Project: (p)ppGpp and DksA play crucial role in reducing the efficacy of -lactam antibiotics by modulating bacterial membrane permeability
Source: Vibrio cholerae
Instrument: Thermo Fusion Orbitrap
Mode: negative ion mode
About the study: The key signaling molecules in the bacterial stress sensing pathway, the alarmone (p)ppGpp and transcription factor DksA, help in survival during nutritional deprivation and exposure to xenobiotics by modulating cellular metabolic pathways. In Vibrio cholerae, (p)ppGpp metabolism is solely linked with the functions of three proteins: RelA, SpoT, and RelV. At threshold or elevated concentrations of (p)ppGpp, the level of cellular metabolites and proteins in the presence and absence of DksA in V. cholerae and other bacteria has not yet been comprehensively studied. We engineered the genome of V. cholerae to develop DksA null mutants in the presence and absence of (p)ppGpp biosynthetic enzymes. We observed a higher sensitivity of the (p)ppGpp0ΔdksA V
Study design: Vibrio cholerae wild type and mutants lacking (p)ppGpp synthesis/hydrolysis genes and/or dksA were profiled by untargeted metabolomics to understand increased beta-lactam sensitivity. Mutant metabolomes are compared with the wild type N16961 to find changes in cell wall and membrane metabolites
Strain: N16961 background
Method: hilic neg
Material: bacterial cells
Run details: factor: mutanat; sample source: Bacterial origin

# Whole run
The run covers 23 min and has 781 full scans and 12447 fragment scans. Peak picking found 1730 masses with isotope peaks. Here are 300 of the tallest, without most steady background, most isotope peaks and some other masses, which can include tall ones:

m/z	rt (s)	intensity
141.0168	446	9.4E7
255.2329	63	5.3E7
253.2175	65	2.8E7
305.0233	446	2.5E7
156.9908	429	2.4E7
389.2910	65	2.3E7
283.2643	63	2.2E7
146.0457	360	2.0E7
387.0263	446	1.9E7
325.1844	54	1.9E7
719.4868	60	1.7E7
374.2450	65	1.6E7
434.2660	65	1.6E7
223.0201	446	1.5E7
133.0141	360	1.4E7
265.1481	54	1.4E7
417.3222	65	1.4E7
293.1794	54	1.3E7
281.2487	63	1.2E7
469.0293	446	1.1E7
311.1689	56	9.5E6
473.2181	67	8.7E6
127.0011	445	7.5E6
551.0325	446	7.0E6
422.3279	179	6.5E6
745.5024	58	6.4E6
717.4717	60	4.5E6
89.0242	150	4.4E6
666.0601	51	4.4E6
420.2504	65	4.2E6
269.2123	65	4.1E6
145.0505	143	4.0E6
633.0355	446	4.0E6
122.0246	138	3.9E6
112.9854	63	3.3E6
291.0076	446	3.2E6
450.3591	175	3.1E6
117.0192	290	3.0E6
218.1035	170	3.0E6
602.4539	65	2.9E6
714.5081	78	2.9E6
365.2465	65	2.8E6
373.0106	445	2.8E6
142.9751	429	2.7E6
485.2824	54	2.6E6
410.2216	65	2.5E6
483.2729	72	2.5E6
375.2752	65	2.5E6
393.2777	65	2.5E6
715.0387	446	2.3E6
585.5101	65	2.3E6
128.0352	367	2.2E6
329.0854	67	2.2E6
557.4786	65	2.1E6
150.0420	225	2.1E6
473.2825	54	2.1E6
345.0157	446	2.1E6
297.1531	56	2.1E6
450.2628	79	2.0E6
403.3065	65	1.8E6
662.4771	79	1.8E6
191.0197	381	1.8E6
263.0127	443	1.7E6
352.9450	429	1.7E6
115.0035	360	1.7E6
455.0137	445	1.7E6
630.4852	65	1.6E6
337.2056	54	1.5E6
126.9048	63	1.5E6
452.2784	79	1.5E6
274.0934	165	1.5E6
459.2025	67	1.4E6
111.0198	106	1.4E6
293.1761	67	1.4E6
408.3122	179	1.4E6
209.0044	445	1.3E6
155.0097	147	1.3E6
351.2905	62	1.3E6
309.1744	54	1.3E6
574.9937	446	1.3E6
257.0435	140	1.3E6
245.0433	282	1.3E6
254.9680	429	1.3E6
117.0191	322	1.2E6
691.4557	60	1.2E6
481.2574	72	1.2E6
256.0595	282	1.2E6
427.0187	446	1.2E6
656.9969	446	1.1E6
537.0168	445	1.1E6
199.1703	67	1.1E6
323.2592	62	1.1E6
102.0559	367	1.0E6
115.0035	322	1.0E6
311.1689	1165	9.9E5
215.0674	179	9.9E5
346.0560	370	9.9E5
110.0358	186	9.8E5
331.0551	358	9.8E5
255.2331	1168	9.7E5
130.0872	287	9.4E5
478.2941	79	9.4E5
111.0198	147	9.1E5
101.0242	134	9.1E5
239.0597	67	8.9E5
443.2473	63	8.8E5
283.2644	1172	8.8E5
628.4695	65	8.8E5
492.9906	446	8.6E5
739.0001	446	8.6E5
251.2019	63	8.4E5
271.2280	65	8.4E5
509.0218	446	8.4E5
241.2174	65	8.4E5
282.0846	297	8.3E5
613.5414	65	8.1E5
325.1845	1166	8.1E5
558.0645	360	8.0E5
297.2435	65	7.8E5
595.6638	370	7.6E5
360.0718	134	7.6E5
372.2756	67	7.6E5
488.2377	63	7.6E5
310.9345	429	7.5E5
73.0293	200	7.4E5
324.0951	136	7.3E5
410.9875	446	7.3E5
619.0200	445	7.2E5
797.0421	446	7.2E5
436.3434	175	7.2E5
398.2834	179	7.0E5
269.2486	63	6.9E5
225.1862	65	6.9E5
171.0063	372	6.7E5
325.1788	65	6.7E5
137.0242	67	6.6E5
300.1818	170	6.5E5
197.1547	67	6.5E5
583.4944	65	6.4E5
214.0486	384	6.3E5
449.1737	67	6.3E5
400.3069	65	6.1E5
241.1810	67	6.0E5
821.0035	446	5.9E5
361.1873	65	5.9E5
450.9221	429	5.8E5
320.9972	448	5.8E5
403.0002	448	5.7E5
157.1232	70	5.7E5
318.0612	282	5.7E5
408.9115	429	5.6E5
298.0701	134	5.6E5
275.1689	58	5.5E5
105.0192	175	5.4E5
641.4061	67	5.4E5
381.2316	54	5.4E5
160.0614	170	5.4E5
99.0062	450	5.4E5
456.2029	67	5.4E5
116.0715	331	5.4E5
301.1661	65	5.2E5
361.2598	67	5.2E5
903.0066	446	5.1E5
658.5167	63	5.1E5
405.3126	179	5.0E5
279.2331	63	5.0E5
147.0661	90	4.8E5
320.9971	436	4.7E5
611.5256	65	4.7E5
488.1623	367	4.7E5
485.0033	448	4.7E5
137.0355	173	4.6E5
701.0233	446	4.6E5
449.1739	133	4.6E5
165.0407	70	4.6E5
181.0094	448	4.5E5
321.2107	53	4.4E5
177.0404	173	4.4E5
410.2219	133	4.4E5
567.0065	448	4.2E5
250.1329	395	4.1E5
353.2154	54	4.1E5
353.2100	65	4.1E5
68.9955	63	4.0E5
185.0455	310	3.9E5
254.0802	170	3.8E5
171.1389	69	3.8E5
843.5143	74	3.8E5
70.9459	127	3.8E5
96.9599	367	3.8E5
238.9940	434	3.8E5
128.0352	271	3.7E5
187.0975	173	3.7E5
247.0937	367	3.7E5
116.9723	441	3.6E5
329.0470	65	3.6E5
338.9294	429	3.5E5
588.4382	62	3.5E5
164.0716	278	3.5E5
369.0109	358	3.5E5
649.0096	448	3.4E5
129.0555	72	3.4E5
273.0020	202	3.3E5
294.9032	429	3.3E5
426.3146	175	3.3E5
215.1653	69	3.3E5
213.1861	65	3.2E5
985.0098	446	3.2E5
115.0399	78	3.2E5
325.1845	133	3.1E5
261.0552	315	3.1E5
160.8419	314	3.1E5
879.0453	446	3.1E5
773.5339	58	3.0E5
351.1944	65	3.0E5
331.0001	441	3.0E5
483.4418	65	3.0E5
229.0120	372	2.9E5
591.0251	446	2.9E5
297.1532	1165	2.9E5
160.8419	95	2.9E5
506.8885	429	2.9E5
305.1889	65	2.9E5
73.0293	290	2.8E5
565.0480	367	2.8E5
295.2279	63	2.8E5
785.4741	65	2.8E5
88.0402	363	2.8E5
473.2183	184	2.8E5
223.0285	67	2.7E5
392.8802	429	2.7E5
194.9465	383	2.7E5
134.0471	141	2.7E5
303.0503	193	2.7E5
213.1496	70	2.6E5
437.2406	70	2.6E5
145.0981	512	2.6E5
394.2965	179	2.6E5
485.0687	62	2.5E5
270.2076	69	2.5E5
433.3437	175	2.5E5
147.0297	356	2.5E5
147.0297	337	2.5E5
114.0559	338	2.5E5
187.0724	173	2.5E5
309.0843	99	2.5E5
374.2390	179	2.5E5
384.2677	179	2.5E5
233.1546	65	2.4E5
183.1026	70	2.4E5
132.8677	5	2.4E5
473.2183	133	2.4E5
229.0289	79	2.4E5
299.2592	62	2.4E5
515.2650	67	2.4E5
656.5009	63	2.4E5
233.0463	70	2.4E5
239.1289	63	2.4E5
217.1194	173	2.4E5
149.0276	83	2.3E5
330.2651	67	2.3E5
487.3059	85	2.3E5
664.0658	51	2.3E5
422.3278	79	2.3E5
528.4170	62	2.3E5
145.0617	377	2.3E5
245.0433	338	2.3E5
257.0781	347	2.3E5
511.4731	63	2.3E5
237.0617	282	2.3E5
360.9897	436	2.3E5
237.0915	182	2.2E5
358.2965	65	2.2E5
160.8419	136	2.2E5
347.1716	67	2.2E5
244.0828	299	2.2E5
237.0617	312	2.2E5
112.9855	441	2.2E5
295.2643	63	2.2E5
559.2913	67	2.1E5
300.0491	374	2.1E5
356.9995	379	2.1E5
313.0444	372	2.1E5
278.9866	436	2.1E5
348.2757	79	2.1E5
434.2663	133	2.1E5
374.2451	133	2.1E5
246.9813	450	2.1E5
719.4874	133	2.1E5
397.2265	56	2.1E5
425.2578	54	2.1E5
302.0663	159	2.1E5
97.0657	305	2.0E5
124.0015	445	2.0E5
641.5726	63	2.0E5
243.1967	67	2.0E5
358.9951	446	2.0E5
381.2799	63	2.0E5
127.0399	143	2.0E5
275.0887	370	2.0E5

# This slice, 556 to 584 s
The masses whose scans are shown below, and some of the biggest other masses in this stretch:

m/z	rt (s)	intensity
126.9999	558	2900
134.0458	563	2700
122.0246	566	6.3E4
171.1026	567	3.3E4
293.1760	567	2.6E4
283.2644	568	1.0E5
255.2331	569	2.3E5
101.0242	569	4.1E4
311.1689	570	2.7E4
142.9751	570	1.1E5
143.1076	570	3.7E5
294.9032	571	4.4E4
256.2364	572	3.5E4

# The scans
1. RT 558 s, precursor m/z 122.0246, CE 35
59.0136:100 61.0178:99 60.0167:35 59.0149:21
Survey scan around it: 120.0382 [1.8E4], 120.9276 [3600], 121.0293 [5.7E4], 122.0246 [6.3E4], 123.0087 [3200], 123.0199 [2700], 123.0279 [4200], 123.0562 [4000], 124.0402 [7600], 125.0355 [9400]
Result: The ion is C6H4NO2-. A better scan would help confirm this.

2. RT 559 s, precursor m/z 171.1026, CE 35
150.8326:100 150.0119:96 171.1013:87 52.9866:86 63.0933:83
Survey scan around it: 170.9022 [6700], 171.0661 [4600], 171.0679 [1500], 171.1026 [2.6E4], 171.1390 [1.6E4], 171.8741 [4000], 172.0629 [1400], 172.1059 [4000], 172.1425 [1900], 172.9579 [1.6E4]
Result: Best ion formula, uncertain: C9H15O3-. A better scan would help confirm this. Some main peaks are unassigned, so the spectrum may be mixed. The spectrum may be mixed.

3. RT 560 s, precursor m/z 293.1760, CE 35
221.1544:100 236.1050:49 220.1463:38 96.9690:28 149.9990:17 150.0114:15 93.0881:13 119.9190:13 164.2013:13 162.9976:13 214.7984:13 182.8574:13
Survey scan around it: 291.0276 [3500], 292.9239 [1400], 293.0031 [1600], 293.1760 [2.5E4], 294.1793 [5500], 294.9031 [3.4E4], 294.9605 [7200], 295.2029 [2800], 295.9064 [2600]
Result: The ion is C17H25O4-. A better scan would help confirm this. Estimated probability 0.98.

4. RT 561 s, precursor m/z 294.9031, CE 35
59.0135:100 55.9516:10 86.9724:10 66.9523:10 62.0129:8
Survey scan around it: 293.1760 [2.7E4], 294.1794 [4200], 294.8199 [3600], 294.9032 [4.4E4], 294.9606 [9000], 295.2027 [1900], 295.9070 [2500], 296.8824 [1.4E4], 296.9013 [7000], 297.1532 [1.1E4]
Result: Reads as salt cluster ion (C4H6O8ClK2-). A better scan would help confirm this. Estimated probability 0.95.

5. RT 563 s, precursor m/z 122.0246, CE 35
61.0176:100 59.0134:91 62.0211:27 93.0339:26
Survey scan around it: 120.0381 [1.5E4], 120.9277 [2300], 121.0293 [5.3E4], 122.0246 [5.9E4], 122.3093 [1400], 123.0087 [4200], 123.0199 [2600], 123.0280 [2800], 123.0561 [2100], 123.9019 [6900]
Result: Best ion formula, uncertain: C6H4NO2-. A better scan would help confirm this.

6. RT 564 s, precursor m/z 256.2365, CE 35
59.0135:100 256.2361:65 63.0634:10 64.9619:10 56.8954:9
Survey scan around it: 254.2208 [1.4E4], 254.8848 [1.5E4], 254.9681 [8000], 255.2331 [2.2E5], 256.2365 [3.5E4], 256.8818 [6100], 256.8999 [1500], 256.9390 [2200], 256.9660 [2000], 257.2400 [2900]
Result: The ion is C16H31O2-. The selected precursor is its M+1 isotope peak. Estimated probability 0.98.

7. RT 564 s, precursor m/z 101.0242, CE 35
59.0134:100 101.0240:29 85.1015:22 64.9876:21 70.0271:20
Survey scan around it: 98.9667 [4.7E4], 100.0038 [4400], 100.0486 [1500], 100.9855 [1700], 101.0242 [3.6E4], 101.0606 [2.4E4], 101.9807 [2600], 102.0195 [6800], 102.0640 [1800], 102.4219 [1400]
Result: Mass differences fit C2H2O to 59.0134. The ion is C4H5O3-. A better scan would help confirm this. Estimated probability 0.93.

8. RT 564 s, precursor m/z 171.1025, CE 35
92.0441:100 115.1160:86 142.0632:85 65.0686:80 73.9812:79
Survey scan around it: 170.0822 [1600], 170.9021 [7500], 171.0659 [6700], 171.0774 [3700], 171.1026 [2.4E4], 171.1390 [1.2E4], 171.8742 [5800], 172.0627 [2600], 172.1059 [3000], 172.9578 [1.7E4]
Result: Best ion formula, uncertain: C9H15O3-. A better scan would help confirm this. Some main peaks are unassigned, so the spectrum may be mixed. The spectrum may be mixed.

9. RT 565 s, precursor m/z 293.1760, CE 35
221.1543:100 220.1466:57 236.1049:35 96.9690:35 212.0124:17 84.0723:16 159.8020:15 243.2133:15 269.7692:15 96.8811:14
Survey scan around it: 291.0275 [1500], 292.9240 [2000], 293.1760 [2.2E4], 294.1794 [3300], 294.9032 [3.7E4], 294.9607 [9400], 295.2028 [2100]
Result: The ion is C17H25O4-. A better scan would help confirm this. Estimated probability 0.98.

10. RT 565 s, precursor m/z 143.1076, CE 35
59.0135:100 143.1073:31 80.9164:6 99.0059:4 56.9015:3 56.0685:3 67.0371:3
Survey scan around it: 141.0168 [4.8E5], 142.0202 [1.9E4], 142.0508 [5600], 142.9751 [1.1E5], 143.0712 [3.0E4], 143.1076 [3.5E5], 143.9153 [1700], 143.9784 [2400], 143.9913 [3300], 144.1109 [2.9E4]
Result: Ion C8H15O2-, likely [M-H]- of C8H16O2; structure open. Estimated probability 0.79.
Structure candidates for C8H16O2 [M-H]-, most likely first: octanoate, CCCCCCCC(=O)O (33%) | Hexyl acetate, CCCCCCOC(C)=O (4%) | not listed (63%)

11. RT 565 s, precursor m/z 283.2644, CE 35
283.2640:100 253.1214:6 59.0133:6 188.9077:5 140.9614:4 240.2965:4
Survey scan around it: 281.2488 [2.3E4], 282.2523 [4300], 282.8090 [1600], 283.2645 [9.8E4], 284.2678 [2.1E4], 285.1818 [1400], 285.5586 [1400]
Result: Best ion formula, uncertain: C18H35O2-.

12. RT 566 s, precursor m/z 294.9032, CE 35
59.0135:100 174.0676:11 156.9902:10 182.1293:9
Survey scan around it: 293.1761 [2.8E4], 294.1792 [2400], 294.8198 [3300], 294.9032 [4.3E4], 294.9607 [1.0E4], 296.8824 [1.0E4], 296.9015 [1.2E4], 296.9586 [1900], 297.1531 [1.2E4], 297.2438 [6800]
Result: Reads as salt cluster ion (C4H6O8ClK2-). A better scan would help confirm this. Estimated probability 0.95.

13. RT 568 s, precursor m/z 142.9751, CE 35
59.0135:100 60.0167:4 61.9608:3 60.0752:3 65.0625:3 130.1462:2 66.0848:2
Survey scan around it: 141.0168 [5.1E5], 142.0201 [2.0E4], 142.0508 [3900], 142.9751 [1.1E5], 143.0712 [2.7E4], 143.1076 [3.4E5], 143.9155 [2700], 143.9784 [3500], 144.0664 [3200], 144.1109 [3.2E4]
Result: Best ion formula, uncertain: C2H4ClO5-. Another ion of the same compound would help confirm this. Estimated probability 0.68. The spectrum may be mixed.

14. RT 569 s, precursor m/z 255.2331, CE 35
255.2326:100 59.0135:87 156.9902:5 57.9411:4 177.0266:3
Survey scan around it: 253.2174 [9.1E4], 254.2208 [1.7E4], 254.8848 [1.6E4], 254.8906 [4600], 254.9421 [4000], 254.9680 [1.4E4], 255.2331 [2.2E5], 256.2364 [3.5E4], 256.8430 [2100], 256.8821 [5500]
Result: Ion C16H31O2-, likely [M-H]- of C16H32O2; structure open. Estimated probability 0.73.
Structure candidates for C16H32O2 [M-H]-, most likely first: tetradecan-2-yl acetate, CCCCCCCCCCCCC(C)OC(C)=O (6%) | Tetradecyl acetate, CCCCCCCCCCCCCCOC(C)=O (5%) | tetradecan-7-yl acetate, CCCCCCCC(CCCCCC)OC(C)=O (4%) | tetradecan-6-yl acetate, CCCCCCCCC(CCCCC)OC(C)=O (4%) | not listed (81%)

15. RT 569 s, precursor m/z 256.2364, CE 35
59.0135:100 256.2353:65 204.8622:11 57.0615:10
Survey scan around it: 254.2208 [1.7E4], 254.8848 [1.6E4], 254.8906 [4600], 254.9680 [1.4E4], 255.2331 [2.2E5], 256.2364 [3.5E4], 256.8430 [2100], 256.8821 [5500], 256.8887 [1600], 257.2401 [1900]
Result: The ion is C16H31O2-. The selected precursor is its M+1 isotope peak. Estimated probability 0.96.

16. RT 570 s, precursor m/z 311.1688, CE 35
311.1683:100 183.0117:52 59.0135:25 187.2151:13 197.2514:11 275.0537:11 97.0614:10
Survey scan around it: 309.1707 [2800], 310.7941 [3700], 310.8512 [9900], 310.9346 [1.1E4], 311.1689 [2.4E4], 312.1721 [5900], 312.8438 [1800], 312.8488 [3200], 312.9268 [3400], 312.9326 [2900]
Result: Ion C17H27O3S-, likely [M-H]- of C17H28O3S; structure open. A better scan would help confirm this. Estimated probability 0.74.

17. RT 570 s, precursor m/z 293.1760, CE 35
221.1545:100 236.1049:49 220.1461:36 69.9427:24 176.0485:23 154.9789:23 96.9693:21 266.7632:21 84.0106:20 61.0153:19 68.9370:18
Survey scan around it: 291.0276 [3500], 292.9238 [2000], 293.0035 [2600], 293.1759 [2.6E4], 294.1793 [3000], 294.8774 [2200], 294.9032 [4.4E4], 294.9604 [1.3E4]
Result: The ion is C17H25O4-. A better scan would help confirm this. Estimated probability 0.98.

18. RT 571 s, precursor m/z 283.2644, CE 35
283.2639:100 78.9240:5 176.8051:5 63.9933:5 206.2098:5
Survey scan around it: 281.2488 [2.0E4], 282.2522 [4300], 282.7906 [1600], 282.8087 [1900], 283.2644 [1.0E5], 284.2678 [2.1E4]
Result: The ion is C18H35O2-. A better scan would help confirm this.

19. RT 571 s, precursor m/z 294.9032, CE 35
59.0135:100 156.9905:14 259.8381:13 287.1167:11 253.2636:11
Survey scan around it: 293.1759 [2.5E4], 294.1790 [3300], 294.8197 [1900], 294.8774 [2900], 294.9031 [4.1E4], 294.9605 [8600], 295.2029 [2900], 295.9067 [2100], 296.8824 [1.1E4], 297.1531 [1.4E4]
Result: Reads as salt cluster ion (C4H6O8ClK2-). A better scan would help confirm this. Estimated probability 0.95.

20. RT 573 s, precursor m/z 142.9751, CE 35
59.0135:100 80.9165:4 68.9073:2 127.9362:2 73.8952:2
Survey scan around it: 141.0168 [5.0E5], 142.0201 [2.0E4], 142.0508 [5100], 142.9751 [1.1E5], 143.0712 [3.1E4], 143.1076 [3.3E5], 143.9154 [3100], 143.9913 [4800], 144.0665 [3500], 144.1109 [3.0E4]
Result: Best ion formula, uncertain: C2H4ClO5-. Another ion of the same compound would help confirm this. Estimated probability 0.66. The spectrum may be mixed.

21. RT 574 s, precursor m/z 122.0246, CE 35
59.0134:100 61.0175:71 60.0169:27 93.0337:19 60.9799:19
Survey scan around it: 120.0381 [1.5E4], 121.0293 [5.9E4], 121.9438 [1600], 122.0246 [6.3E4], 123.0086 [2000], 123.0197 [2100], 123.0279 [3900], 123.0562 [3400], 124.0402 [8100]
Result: The ion is C6H4NO2-. A better scan would help confirm this.

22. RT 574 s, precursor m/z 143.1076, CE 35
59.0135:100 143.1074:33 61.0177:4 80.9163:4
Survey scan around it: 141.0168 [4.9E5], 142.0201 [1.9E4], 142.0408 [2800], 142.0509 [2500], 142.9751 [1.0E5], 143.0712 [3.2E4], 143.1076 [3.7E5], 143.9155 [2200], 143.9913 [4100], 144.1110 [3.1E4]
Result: Ion C8H15O2-, likely [M-H]- of C8H16O2; structure open. Estimated probability 0.85.
Structure candidates for C8H16O2 [M-H]-, most likely first: octanoate, CCCCCCCC(=O)O (27%) | Hexyl acetate, CCCCCCOC(C)=O (6%) | not listed (67%)

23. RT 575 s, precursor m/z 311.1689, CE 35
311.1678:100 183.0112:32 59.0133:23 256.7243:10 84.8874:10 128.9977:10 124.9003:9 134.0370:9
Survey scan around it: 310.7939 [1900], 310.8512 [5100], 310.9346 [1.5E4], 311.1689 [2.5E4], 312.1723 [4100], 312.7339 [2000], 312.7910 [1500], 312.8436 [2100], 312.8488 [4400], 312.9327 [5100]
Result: Ion C17H27O3S-, likely [M-H]- of C17H28O3S; structure open. A better scan would help confirm this. Estimated probability 0.74.

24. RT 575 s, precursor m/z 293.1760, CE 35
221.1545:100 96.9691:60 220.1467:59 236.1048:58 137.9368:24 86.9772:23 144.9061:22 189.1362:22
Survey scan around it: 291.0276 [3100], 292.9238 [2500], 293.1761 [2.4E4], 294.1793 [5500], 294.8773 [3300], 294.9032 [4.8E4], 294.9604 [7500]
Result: The ion is C17H25O4-. A better scan would help confirm this. Estimated probability 0.98.

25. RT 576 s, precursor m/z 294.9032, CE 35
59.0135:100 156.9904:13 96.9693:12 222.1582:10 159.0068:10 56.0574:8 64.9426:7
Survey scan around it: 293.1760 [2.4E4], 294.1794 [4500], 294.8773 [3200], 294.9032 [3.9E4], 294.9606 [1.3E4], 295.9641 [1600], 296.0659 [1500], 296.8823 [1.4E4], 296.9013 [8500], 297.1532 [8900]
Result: Reads as salt cluster ion (C4H6O8ClK2-). Estimated probability 0.97.

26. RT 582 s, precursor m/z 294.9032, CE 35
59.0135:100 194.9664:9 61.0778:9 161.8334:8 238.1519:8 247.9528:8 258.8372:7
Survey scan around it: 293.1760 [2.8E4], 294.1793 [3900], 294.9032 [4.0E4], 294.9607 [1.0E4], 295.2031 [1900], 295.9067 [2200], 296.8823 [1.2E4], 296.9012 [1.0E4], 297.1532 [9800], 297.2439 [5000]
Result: Reads as salt cluster ion (C4H6O8ClK2-). A better scan would help confirm this. Estimated probability 0.95.

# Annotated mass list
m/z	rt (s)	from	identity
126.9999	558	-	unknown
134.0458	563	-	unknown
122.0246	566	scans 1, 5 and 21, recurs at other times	probably C6H4NO2- (perhaps background, or a peak's tail)
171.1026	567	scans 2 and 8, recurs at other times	tentatively C9H15O3- (the spectrum may be mixed) (perhaps background, or a peak's tail)
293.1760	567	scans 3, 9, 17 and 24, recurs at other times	probably C17H25O4- (perhaps background, or a peak's tail)
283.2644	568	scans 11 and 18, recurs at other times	tentatively C18H35O2- (perhaps background, or a peak's tail)
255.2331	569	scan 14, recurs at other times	probably C16H32O2 [M-H]- (perhaps background, or a peak's tail)
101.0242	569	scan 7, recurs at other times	probably C4H5O3- (perhaps background, or a peak's tail)
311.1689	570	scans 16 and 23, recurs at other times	probably C17H28O3S [M-H]- (perhaps background, or a peak's tail)
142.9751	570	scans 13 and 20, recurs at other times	tentatively C2H4ClO5- (the spectrum may be mixed) (perhaps background, or a peak's tail)
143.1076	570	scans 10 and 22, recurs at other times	probably C8H16O2 [M-H]- (perhaps background, or a peak's tail)
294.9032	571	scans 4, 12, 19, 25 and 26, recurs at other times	probably a salt cluster ion (perhaps background, or a peak's tail)
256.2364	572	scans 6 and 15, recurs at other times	perhaps an isotope peak of C16H31O2- (perhaps background, or a peak's tail)